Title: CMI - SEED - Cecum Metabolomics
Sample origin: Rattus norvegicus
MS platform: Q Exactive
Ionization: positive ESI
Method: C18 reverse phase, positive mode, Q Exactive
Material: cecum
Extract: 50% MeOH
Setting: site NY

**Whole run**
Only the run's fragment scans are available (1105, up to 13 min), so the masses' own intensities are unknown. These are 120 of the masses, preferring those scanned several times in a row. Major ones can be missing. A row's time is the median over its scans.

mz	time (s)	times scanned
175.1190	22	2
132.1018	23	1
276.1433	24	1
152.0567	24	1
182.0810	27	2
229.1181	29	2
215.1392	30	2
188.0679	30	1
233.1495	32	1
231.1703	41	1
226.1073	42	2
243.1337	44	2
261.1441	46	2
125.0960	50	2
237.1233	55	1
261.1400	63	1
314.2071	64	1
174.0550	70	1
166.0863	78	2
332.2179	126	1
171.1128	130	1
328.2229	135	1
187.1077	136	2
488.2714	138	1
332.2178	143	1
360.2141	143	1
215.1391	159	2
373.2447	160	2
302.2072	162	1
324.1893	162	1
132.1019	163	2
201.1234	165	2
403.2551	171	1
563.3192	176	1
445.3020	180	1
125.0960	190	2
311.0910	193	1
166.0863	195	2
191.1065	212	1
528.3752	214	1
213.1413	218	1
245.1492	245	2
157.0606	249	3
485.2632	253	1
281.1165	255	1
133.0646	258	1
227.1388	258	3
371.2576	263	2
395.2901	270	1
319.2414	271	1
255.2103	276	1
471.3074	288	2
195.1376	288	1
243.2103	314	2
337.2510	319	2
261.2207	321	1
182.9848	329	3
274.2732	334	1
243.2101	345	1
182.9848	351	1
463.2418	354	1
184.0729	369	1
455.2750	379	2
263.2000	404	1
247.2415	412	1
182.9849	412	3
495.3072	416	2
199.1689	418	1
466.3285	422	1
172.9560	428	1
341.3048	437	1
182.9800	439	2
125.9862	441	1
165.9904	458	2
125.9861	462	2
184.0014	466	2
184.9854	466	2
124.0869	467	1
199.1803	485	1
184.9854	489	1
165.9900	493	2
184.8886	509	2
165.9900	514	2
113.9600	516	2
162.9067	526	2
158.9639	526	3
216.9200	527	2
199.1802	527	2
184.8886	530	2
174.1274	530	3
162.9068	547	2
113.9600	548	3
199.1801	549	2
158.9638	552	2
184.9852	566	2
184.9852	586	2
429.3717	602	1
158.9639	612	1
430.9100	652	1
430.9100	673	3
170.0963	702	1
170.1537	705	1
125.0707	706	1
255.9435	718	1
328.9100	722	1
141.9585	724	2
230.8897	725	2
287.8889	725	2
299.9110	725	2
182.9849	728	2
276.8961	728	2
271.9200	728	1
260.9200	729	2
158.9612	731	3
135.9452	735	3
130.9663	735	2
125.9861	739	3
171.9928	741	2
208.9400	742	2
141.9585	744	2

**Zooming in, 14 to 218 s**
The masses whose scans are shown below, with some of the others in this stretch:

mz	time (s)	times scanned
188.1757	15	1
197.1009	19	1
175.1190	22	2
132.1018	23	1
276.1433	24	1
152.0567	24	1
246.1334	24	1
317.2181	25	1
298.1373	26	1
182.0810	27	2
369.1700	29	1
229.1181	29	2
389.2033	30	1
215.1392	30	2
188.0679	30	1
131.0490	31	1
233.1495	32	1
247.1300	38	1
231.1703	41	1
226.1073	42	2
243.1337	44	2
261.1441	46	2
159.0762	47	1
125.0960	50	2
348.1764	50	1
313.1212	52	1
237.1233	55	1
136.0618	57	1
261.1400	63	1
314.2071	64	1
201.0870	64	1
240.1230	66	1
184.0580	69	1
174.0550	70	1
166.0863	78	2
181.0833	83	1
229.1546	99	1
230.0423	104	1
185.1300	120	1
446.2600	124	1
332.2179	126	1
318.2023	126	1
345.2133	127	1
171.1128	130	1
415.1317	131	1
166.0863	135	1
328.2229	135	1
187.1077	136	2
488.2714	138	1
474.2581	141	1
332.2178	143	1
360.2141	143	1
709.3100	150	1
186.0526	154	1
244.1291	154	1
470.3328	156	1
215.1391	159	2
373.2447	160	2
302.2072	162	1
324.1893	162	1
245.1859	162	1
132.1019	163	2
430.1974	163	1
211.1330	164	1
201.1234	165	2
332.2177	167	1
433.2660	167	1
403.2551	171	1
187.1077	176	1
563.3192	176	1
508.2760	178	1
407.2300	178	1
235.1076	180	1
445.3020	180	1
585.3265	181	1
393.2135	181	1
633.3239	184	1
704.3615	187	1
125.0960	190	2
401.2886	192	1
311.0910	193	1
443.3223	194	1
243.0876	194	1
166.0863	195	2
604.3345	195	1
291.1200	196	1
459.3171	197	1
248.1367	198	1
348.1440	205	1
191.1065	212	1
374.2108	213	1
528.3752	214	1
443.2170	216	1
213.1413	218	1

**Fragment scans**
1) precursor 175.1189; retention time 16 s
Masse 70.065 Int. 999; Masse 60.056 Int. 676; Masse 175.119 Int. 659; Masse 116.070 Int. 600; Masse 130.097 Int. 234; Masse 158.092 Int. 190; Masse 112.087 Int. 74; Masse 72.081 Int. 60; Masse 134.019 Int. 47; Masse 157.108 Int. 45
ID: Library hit: Arginine; C6H14N4O2; [M+H]+; N=C(N)NCCCC(N)C(=O)O.
Fragment ions:
- 70.065 C4H8N+ (C2H7N3O2 lost)
- 72.081 C4H10N+ (C2H5N3O2 lost)
- 112.087 C5H10N3+ (CH5NO2 lost)
- 116.070 C5H10NO2+ (CH5N3 lost)
- 130.097 C5H12N3O+ (CH3NO lost)
- 157.108 C6H13N4O+ (H2O lost)
- 158.092 C6H12N3O2+ (NH3 lost)
- 175.119 C6H15N4O2+ (precursor)

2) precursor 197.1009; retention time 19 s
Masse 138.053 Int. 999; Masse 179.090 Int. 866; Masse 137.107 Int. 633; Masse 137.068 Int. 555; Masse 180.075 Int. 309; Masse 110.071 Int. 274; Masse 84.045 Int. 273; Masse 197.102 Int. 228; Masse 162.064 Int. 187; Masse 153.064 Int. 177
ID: Appears at about the same time as scan 1, and together they fit one molecule, C6H14N4O2, as [M+H]+ there and [M+Na]+ here. [M+Na]+ of C6H14N4O2, probably Arginine, NC(N)=NCCCC(N)C(=O)O. (p = 0.90). Likely class: Carboxylic acids and derivatives.
Candidates for C6H14N4O2 [M+Na]+, with the chance of each:
- Arginine, NC(N)=NCCCC(N)C(=O)O (90%)
- not listed (10%)
Fragment ions:
- 84.045 C4H6NO+ (C2H8N3NaO lost)
- 110.071 C5H8N3+
- 137.068 C5H10N2NaO+ (CH4N2O lost)
- 138.053 C5H9NNaO2+ (CH5N3 lost)
- 153.064 C5H10N2NaO2+ (CH4N2 lost)
- 179.090 C6H12N4NaO+ (H2O lost)
- 180.075 C6H11N3NaO2+ (NH3 lost)
- 197.102 C6H14N4NaO2+ (precursor)

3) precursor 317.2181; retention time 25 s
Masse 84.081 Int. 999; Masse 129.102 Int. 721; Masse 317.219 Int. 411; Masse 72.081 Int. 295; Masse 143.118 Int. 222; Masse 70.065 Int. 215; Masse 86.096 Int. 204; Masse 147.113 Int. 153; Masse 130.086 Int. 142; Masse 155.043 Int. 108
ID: Likely formula C14H28N4O4 ([M+H]+, ion C14H29N4O4+). (p = 0.99). Likely class: Polypeptides.
Candidates for C14H28N4O4 [M+H]+, with the chance of each:
- leucylglycyllysine, CC(C)CC(N)C(=O)NCC(=O)NC(CCCCN)C(=O)O (15%)
- isoleucylglycyllysine, CCC(C)C(N)C(=O)NCC(=O)NC(CCCCN)C(=O)O (6%)
- not listed (79%)
Fragment ions:
- 70.065 C4H8N+
- 72.081 C4H10N+
- 84.081 C5H10N+
- 86.096 C5H12N+
- 129.102 C6H13N2O+ (C8H16N2O3 lost)
- 130.086 C6H12NO2+ (C8H17N3O2 lost)
- 143.118 C7H15N2O+ (C7H14N2O3 lost)
- 147.113 C6H15N2O2+ (C8H14N2O2 lost)
- 317.219 C14H29N4O4+ (precursor)

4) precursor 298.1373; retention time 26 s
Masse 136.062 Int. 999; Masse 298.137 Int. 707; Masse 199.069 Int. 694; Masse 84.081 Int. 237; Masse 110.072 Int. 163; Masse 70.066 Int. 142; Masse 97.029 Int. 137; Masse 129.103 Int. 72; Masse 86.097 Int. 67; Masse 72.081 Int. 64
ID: By mass alone: 136.062 C5H6N5+, 129.103 C6H13N2O+, 97.029 C5H5O2+, 86.097 C5H12N+, 84.081 C5H10N+, 72.081 C4H10N+, 70.066 C4H8N+. Possible markers: 136.062 (protonated adenine), 84.081 (lysine or pipecolate immonium). No formula scored well. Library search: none.

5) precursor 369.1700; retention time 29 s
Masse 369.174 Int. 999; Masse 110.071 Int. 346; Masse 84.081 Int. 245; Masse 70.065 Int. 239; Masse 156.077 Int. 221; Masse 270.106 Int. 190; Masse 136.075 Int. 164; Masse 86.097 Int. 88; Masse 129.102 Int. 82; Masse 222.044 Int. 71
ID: By mass alone: 156.077 C6H10N3O2+, 136.075 C8H10NO+, 129.102 C6H13N2O+, 110.071 C5H8N3+, 86.097 C5H12N+, 84.081 C5H10N+, 70.065 C4H8N+. Possible markers: 136.075 (tyrosine immonium), 110.071 (histidine immonium), 86.097 (leucine or isoleucine immonium). No formula scored well. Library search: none.

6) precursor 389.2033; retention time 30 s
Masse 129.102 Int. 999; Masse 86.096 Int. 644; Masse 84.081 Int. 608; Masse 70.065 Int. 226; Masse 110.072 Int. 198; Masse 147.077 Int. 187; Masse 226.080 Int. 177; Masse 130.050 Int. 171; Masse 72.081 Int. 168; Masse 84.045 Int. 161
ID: Best ion formula, uncertain: C16H29N4O7+. (p = 0.61).
Fragment ions:
- 70.065 C4H8N+
- 72.081 C4H10N+
- 84.045 C4H6NO+
- 84.081 C5H10N+
- 86.096 C5H12N+
- 110.072 C5H8N3+
- 129.102 C6H13N2O+
- 130.050 C5H8NO3+
- 147.077 C5H11N2O3+

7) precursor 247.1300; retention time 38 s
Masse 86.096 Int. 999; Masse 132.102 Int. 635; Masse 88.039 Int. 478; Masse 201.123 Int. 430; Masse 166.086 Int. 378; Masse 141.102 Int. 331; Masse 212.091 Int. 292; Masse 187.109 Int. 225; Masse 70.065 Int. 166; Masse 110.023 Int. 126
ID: [M+H]+ of C10H18N2O5; a weak lead is aspartylleucine, CC(C)CC(NC(=O)C(N)CC(=O)O)C(=O)O or something close to it. (p = 0.65). Likely class: Carboxylic acids and derivatives.
Fragment ions:
- 70.065 C4H8N+ (C6H11NO5 lost)
- 86.096 C5H12N+ (C5H7NO5 lost)
- 88.039 C3H6NO2+ (C7H13NO3 lost)
- 110.023 C5H4NO2+
- 132.102 C6H14NO2+ (C4H5NO3 lost)
- 141.102 C7H13N2O+ (C3H6O4 lost)
- 166.086 C9H12NO2+
- 187.109 C8H15N2O3+ (C2H4O2 lost)
- 201.123 C9H17N2O3+ (CH2O2 lost)
- 212.091 C10H14NO4+ (H2O + NH3 lost)

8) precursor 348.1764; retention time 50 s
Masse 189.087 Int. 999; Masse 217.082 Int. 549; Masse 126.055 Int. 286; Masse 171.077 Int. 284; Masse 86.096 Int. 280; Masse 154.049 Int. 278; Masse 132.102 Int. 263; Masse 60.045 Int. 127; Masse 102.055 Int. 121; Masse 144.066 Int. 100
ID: Likely formula C14H25N3O7 ([M+H]+, ion C14H26N3O7+). (p = 0.97). Likely class: Carboxylic acids and derivatives.
Candidates for C14H25N3O7 [M+H]+, with the chance of each:
- Ser-Glu-Leu, CC(C)CC(NC(=O)C(CCC(=O)O)NC(=O)C(N)CO)C(=O)O (24%)
- Ser-Glu-Ile, CCC(C)C(NC(=O)C(CCC(=O)O)NC(=O)C(N)CO)C(=O)O (7%)
- not listed (69%)
Fragment ions:
- 60.045 C2H6NO+
- 86.096 C5H12N+
- 102.055 C4H8NO2+
- 126.055 C6H8NO2+
- 132.102 C6H14NO2+
- 144.066 C6H10NO3+
- 154.049 C7H8NO3+ (C7H18N2O4 lost)
- 171.077 C7H11N2O3+ (C7H15NO4 lost)
- 189.087 C7H13N2O4+ (C7H13NO3 lost)
- 217.082 C8H13N2O5+ (C6H13NO2 lost)

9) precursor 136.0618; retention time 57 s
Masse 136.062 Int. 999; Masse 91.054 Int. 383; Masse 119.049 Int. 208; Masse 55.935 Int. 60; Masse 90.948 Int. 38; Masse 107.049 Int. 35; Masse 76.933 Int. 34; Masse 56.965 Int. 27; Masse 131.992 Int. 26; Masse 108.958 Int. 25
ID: Ion formula C5H6N5+; adduct and structure open.

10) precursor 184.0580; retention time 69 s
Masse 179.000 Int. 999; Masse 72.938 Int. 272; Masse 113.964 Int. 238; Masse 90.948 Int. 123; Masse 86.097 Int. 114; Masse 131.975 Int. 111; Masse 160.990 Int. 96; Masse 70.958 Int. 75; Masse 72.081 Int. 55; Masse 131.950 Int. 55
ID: By mass alone: 72.081 C4H10N+. No formula scored well. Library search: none.

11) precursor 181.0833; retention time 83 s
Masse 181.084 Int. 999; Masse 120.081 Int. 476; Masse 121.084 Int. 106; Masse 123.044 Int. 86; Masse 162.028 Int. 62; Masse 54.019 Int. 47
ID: By mass alone: 123.044 C7H7O2+. No formula scored well. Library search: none.

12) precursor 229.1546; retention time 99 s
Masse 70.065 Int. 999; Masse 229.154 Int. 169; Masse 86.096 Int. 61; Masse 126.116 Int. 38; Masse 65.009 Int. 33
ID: Likely formula C11H20N2O3 ([M+H]+, ion C11H21N2O3+). (p = 0.73).
Candidates for C11H20N2O3 [M+H]+, with the chance of each:
- Pro-ile, CCC(C)C(NC(=O)C1CCCN1)C(=O)O (35%)
- not listed (65%)
Fragment ions:
- 70.065 C4H8N+ (C7H13NO3 lost)
- 86.096 C5H12N+ (C6H9NO3 lost)
- 229.154 C11H21N2O3+ (precursor)

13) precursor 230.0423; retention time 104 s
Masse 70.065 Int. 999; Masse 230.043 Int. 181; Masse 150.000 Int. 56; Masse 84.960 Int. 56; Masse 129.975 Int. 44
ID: Best ion formula, uncertain: C10H9NNaO4+. This ion alone may not settle the call.

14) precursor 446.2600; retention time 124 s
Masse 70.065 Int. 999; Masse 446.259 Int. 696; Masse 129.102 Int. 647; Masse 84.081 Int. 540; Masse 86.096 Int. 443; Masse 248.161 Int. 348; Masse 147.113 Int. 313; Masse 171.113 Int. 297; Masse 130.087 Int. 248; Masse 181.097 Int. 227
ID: Likely formula C19H35N5O7 ([M+H]+, ion C19H36N5O7+). A better scan would help confirm this. (p = 0.82).
Candidates for C19H35N5O7 [M+H]+, with the chance of each:
- CC(O)C(NC(=O)C1CCCN1)C(=O)NC(C(=O)NC(CCCCN)C(=O)O)C(C)O (in silico) (18%)
- not listed (82%)
Fragment ions:
- 70.065 C4H8N+
- 84.081 C5H10N+
- 86.096 C5H12N+
- 129.102 C6H13N2O+
- 130.087 C6H12NO2+
- 147.113 C6H15N2O2+
- 171.113 C8H15N2O2+
- 181.097 C9H13N2O2+
- 248.161 C10H22N3O4+ (C9H14N2O3 lost)
- 446.259 C19H36N5O7+ (precursor)

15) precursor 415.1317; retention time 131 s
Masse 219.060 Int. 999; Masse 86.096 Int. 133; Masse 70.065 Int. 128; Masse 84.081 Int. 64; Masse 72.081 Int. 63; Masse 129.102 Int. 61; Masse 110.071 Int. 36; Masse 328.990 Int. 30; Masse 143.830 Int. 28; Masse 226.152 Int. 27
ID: By mass alone: 129.102 C6H13N2O+, 86.096 C5H12N+, 84.081 C5H10N+, 72.081 C4H10N+, 70.065 C4H8N+. No formula scored well. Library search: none.

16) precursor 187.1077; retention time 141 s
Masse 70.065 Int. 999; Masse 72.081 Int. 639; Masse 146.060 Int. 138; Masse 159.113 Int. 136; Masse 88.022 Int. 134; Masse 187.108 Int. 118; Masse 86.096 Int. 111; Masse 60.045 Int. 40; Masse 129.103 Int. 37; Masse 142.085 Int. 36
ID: Likely formula C8H14N2O3 ([M+H]+, ion C8H15N2O3+). (p = 0.75).
Candidates for C8H14N2O3 [M+H]+, with the chance of each:
- H-pro-ala-oh, CC(NC(=O)C1CCCN1)C(=O)O (31%)
- 3-(hydroxymethyl)-6-propan-2-ylpiperazine-2,5-dione, CC(C)C1NC(=O)C(CO)NC1=O (3%)
- not listed (66%)
Fragment ions:
- 70.065 C4H8N+ (C4H7NO3 lost)
- 72.081 C4H10N+ (C4H5NO3 lost)
- 86.096 C5H12N+ (C3H3NO3 lost)
- 159.113 C7H15N2O2+ (CO lost)
- 187.108 C8H15N2O3+ (precursor)

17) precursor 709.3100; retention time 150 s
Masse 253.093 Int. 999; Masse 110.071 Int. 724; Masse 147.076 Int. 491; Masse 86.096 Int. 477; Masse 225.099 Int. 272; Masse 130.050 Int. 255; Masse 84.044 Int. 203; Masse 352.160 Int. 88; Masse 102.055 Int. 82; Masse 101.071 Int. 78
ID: By mass alone: 147.076 C5H11N2O3+, 130.050 C5H8NO3+, 110.071 C5H8N3+, 102.055 C4H8NO2+, 101.071 C4H9N2O+, 86.096 C5H12N+, 84.044 C4H6NO+. Possible markers: 110.071 (histidine immonium), 86.096 (leucine or isoleucine immonium), 84.044 (glutamate or glutamine fragment). No formula scored well. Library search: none.

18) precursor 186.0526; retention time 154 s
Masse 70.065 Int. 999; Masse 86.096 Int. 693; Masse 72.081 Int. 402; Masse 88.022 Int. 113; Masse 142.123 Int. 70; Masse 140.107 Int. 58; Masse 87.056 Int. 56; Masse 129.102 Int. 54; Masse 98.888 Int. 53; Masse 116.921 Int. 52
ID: Likely formula C4H12NO5P ([M+H]+, ion C4H13NO5P+). (p = 0.77). Likely class: Organic phosphoric acids and derivatives. A better scan would help confirm this.
Candidates for C4H12NO5P [M+H]+, with the chance of each:
- 2-(2-hydroxyethylamino)ethyl dihydrogen phosphate, O=P(O)(O)OCCNCCO (17%)
- not listed (83%)
Fragment ions:
- 70.065 C4H8N+
- 72.081 C4H10N+ (H3O5P lost)

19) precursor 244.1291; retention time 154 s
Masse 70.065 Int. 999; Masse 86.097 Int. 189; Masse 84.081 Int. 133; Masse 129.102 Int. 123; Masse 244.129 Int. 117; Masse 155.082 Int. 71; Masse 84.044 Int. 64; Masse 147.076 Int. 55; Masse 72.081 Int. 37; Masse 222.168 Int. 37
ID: [M+H]+ of C10H17N3O4; a weak lead is Pro-Gly-Ala, CC(NC(=O)CNC(=O)C1CCCN1)C(=O)O or something close to it. (p = 0.51).
Candidates for C10H17N3O4 [M+H]+, with the chance of each:
- Pro-Gly-Ala, CC(NC(=O)CNC(=O)C1CCCN1)C(=O)O (36%)
- not listed (64%)
Fragment ions:
- 70.065 C4H8N+ (C6H10N2O4 lost)
- 84.044 C4H6NO+ (C6H12N2O3 lost)
- 84.081 C5H10N+ (C5H8N2O4 lost)
- 86.097 C5H12N+ (C5H6N2O4 lost)
- 129.102 C6H13N2O+ (C4H5NO3 lost)
- 147.076 C5H11N2O3+ (C5H7NO lost)
- 155.082 C7H11N2O2+ (C3H7NO2 lost)
- 244.129 C10H18N3O4+ (precursor)

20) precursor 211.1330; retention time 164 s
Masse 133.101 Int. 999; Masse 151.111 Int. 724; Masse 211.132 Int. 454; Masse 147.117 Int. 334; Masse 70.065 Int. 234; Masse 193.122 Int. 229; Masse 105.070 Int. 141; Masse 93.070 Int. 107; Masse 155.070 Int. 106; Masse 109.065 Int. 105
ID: Precursor loses H2O to 193.122, C4H8 to 155.070, C2H4O2 to 151.111, CH2O2 + H2O to 147.117. By mass alone: 155.070 C8H11O3+, 151.111 C10H15O+, 147.117 C11H15+, 133.101 C10H13+, 109.065 C7H9O+, 105.070 C8H9+, 93.070 C7H9+. No formula scored well. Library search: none.

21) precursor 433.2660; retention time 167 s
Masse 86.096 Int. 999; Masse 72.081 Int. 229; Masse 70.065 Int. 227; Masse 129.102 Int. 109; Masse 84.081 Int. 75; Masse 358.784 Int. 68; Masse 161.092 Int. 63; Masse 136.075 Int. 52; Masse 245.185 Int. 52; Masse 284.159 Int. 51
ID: By mass alone: 161.092 C6H13N2O3+, 136.075 C8H10NO+, 129.102 C6H13N2O+, 86.096 C5H12N+, 84.081 C5H10N+, 72.081 C4H10N+, 70.065 C4H8N+. Possible markers: 86.096 (leucine or isoleucine immonium), 70.065 (proline immonium). No formula scored well. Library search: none.

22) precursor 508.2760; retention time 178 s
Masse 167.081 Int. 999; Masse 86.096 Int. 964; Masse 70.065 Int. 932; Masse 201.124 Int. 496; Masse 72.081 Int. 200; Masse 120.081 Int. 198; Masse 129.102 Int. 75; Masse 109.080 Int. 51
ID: Best ion formula, uncertain: C24H38N5O7+. (p = 0.66).
Fragment ions:
- 70.065 C4H8N+
- 72.081 C4H10N+
- 86.096 C5H12N+
- 120.081 C8H10N+
- 129.102 C6H13N2O+
- 167.081 C8H11N2O2+
- 201.124 C9H17N2O3+

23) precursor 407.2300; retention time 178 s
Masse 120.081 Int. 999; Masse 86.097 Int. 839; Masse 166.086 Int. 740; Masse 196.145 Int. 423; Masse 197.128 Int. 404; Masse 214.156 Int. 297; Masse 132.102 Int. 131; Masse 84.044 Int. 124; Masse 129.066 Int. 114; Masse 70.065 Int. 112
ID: [M+H]+ of C20H30N4O5; a weak lead is Gln-Ile-Phe, CCC(C)C(NC(=O)C(N)CCC(N)=O)C(=O)NC(Cc1ccccc1)C(=O)O or something close to it. (p = 0.52). Likely class: Polypeptides.
Candidates for C20H30N4O5 [M+H]+, with the chance of each:
- Gln-Ile-Phe, CCC(C)C(NC(=O)C(N)CCC(N)=O)C(=O)NC(Cc1ccccc1)C(=O)O (26%)
- Gln-Leu-Phe, CC(C)CC(NC(=O)C(N)CCC(N)=O)C(=O)NC(Cc1ccccc1)C(=O)O (8%)
- not listed (66%)
Fragment ions:
- 70.065 C4H8N+
- 84.044 C4H6NO+
- 86.097 C5H12N+
- 120.081 C8H10N+
- 129.066 C5H9N2O2+
- 132.102 C6H14NO2+
- 166.086 C9H12NO2+
- 196.145 C10H18N3O+
- 197.128 C10H17N2O2+
- 214.156 C10H20N3O2+ (C10H11NO3 lost)

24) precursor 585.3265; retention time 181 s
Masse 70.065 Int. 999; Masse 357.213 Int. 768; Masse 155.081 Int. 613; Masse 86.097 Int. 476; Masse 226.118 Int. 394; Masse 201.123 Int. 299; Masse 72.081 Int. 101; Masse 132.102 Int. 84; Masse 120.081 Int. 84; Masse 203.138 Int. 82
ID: Likely formula C26H44N6O9 ([M+H]+, ion C26H45N6O9+). (p = 0.89).
Fragment ions:
- 70.065 C4H8N+
- 72.081 C4H10N+
- 86.097 C5H12N+
- 120.081 C8H10N+
- 132.102 C6H14NO2+
- 155.081 C7H11N2O2+
- 201.123 C9H17N2O3+
- 203.138 C9H19N2O3+
- 226.118 C10H16N3O3+
- 357.213 C16H29N4O5+

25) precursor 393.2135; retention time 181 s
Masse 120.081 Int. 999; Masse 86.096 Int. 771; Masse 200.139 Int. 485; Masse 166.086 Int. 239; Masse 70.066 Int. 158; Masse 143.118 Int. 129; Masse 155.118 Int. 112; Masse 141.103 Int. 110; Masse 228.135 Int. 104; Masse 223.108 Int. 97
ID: [M+H]+ of C19H28N4O5; a weak lead is Asn-Ile-Phe, CCC(C)C(NC(=O)C(N)CC(N)=O)C(=O)NC(Cc1ccccc1)C(=O)O or something close to it. (p = 0.52). Likely class: Polypeptides.
Candidates for C19H28N4O5 [M+H]+, with the chance of each:
- Asn-Ile-Phe, CCC(C)C(NC(=O)C(N)CC(N)=O)C(=O)NC(Cc1ccccc1)C(=O)O (9%)
- Asn-Leu-Phe, CC(C)CC(NC(=O)C(N)CC(N)=O)C(=O)NC(Cc1ccccc1)C(=O)O (8%)
- not listed (83%)
Fragment ions:
- 70.066 C4H8N+
- 86.096 C5H12N+
- 120.081 C8H10N+
- 141.103 C7H13N2O+
- 143.118 C7H15N2O+
- 155.118 C8H15N2O+
- 166.086 C9H12NO2+
- 200.139 C9H18N3O2+ (C10H11NO3 lost)
- 223.108 C11H15N2O3+ (C8H14N2O2 lost)
- 228.135 C10H18N3O3+ (C9H11NO2 lost)

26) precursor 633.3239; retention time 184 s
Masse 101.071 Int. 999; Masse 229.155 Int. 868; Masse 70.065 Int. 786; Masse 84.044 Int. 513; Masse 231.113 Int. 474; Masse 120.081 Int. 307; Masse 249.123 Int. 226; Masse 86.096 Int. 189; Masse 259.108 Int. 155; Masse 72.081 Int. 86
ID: Likely formula C30H44N6O9 ([M+H]+, ion C30H45N6O9+). (p = 0.97).
Fragment ions:
- 70.065 C4H8N+
- 72.081 C4H10N+
- 84.044 C4H6NO+
- 86.096 C5H12N+
- 101.071 C4H9N2O+
- 120.081 C8H10N+
- 229.155 C11H21N2O3+
- 231.113 C13H15N2O2+
- 249.123 C13H17N2O3+
- 259.108 C14H15N2O3+

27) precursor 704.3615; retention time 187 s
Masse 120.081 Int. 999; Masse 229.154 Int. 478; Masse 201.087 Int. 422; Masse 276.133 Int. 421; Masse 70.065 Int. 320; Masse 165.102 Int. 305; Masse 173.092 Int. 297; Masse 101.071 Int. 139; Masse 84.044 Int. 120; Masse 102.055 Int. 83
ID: Ion formula C33H50N7O10+; adduct and structure open. (p = 0.96).
Fragment ions:
- 70.065 C4H8N+
- 84.044 C4H6NO+
- 101.071 C4H9N2O+
- 102.055 C4H8NO2+
- 120.081 C8H10N+
- 165.102 C9H13N2O+
- 173.092 C7H13N2O3+
- 201.087 C8H13N2O4+
- 229.154 C11H21N2O3+
- 276.133 C14H18N3O3+

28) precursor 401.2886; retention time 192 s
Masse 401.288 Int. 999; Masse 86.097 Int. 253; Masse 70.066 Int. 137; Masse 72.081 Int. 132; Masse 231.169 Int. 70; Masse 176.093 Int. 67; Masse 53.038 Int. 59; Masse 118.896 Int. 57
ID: By mass alone: 86.097 C5H12N+, 72.081 C4H10N+, 70.066 C4H8N+. Possible markers: 86.097 (leucine or isoleucine immonium), 70.066 (proline immonium). No formula scored well. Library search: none.

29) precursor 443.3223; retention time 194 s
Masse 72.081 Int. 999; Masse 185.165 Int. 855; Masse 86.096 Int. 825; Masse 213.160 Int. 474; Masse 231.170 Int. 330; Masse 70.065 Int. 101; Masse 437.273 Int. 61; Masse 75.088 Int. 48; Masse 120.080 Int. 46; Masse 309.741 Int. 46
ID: Likely formula C22H42N4O5 ([M+H]+, ion C22H43N4O5+). (p = 0.99). Likely class: Polypeptides.
Candidates for C22H42N4O5 [M+H]+, with the chance of each:
- CC(C)CC(NC(=O)C(NC(=O)C(CC(C)C)NC(=O)C(N)C(C)C)C(C)C)C(=O)O (11%)
- not listed (89%)
Fragment ions:
- 70.065 C4H8N+
- 72.081 C4H10N+
- 86.096 C5H12N+
- 120.080 C8H10N+
- 185.165 C10H21N2O+
- 213.160 C11H21N2O2+
- 231.170 C11H23N2O3+

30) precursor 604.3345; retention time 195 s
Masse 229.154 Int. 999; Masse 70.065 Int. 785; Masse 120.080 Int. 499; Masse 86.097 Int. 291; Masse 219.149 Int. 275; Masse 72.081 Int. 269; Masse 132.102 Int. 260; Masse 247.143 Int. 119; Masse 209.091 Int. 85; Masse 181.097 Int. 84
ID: Ion formula C30H46N5O8+; adduct and structure open. (p = 0.95). Likely class: Polypeptides.
Fragment ions:
- 70.065 C4H8N+
- 72.081 C4H10N+
- 86.097 C5H12N+
- 120.080 C8H10N+
- 132.102 C6H14NO2+
- 181.097 C9H13N2O2+
- 219.149 C13H19N2O+
- 229.154 C11H21N2O3+
- 247.143 C14H19N2O2+

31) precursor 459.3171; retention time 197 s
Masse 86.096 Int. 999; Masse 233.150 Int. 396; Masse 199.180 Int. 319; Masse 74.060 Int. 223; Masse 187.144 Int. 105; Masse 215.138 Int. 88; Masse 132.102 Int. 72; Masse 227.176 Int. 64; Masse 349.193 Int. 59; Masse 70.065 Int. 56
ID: Likely formula C22H42N4O6 ([M+H]+, ion C22H43N4O6+). (p = 0.98).
Fragment ions:
- 70.065 C4H8N+
- 74.060 C3H8NO+
- 86.096 C5H12N+
- 132.102 C6H14NO2+
- 187.144 C9H19N2O2+
- 199.180 C11H23N2O+
- 215.138 C10H19N2O3+
- 227.176 C12H23N2O2+
- 233.150 C10H21N2O4+

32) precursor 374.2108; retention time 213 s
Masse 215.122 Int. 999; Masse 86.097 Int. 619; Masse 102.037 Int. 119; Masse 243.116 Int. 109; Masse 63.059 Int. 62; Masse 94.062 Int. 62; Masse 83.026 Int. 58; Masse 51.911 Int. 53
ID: By mass alone: 86.097 C5H12N+. Possible markers: 86.097 (leucine or isoleucine immonium). Tentative formulas, best first: C17H32N3O4S+, score 0.31. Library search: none.

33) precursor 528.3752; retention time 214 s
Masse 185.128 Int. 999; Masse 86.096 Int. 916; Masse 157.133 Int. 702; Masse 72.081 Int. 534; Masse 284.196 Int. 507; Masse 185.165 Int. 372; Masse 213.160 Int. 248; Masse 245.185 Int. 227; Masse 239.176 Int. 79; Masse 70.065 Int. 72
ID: Likely formula C26H49N5O6 ([M+H]+, ion C26H50N5O6+). (p = 0.99).
Fragment ions:
- 70.065 C4H8N+
- 72.081 C4H10N+
- 86.096 C5H12N+
- 157.133 C8H17N2O+
- 185.128 C9H17N2O2+
- 185.165 C10H21N2O+
- 213.160 C11H21N2O2+
- 239.176 C13H23N2O2+
- 245.185 C12H25N2O3+
- 284.196 C14H26N3O3+

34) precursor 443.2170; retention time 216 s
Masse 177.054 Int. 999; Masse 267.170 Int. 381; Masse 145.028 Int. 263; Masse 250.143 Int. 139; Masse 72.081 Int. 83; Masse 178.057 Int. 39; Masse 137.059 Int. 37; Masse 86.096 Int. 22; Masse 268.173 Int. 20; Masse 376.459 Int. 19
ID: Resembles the [M+H]+ spectrum of Diferuloyl putrescine (COc1cc(C=CC(=O)NCCCCNC(=O)C=Cc2ccc(O)c(OC)c2)ccc1O, m/z 441.2020); the precursor differs by +H2. Formula C24H30N2O6, [M+H]+. Suggests two more hydrogens (a reduced form). The link is tentative.
Fragment ions:
- 145.028 C9H5O2+
- 177.054 C10H9O3+
- 250.143 C14H20NO3+ (C10H11NO3 lost)
- 267.170 C14H23N2O3+ (C10H8O3 lost)

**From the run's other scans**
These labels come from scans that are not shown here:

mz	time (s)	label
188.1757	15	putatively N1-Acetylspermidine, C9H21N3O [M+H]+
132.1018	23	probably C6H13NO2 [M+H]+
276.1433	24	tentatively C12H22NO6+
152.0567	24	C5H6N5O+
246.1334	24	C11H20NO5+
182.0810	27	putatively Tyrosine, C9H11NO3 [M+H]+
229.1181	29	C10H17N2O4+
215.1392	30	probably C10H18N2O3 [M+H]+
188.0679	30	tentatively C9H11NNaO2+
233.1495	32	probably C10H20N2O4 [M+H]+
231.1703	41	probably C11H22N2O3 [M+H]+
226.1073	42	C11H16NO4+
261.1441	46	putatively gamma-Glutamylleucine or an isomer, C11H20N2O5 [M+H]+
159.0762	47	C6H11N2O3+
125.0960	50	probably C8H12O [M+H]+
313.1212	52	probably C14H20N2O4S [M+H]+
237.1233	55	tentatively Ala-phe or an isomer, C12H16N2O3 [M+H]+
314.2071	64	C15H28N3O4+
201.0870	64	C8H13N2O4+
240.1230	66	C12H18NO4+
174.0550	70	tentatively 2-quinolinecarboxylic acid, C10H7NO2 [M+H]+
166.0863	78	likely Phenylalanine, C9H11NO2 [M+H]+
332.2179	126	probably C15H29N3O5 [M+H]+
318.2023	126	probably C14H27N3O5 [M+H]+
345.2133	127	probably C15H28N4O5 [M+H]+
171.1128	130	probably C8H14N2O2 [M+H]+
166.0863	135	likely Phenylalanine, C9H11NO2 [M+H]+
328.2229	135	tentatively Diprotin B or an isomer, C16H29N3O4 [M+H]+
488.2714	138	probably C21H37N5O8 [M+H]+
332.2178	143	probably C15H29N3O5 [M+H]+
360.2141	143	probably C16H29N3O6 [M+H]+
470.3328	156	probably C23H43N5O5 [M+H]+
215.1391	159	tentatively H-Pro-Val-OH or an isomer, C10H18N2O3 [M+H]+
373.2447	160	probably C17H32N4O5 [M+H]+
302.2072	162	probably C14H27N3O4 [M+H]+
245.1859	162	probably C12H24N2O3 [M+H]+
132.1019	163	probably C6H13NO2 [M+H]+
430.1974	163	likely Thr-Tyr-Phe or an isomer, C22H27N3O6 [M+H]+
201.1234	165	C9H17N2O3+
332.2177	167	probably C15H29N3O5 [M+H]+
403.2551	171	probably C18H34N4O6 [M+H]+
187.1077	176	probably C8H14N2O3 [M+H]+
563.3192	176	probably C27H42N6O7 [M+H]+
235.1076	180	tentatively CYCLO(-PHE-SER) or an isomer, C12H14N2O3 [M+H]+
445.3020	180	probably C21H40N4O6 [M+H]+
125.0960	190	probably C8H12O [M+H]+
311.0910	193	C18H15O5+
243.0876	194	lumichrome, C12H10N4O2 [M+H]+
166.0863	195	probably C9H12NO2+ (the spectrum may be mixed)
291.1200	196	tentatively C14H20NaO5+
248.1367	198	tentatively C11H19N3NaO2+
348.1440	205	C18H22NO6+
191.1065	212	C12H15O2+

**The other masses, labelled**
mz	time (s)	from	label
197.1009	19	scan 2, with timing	probably [M+Na]+ of the molecule that gives 175.1190 (putatively Arginine)
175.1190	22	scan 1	putatively Arginine, C6H14N4O2 [M+H]+
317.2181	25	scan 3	probably C14H28N4O4 [M+H]+
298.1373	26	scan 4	unassigned
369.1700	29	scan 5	unassigned
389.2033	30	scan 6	tentatively C16H29N4O7+
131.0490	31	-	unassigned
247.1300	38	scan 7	tentatively aspartylleucine or an isomer, C10H18N2O5 [M+H]+
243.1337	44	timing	probably [M+H-H2O]+ of the molecule that gives 261.1441 (putatively gamma-Glutamylleucine or an isomer)
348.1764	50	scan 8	probably C14H25N3O7 [M+H]+
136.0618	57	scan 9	probably C5H6N5+
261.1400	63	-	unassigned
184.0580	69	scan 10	unassigned
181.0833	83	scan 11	unassigned
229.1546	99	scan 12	probably C11H20N2O3 [M+H]+
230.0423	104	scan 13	tentatively C10H9NNaO4+
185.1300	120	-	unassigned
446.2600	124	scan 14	probably C19H35N5O7 [M+H]+
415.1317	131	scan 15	unassigned
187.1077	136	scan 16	probably C8H14N2O3 [M+H]+
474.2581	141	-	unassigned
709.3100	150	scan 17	unassigned
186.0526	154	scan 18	probably C4H12NO5P [M+H]+
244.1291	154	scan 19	tentatively Pro-Gly-Ala or an isomer, C10H17N3O4 [M+H]+
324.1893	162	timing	probably [M+Na]+ of the molecule that gives 302.2072 (C14H27N3O4)
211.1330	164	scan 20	unassigned
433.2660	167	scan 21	unassigned
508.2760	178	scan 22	tentatively C24H38N5O7+
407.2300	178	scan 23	tentatively Gln-Ile-Phe or an isomer, C20H30N4O5 [M+H]+
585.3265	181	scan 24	probably C26H44N6O9 [M+H]+
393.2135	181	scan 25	tentatively Asn-Ile-Phe or an isomer, C19H28N4O5 [M+H]+
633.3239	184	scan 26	probably C30H44N6O9 [M+H]+
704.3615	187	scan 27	C33H50N7O10+
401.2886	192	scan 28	unassigned
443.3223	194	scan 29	probably C22H42N4O5 [M+H]+
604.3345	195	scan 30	C30H46N5O8+
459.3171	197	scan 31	probably C22H42N4O6 [M+H]+
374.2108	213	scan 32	unassigned
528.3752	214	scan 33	probably C26H49N5O6 [M+H]+
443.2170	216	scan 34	probably C24H30N2O6 [M+H]+
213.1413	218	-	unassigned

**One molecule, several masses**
- At 22 s, 2 masses probably come from one molecule, putatively Arginine (C6H14N4O2): 175.1190 [M+H]+ and 197.1009 [M+Na]+.
- At 46 s, 2 masses probably come from one molecule, putatively gamma-Glutamylleucine or an isomer (C11H20N2O5): 261.1441 [M+H]+ and 243.1337 [M+H-H2O]+.
- At 162 s, 2 masses probably come from one molecule, C14H27N3O4: 302.2072 [M+H]+ and 324.1893 [M+Na]+.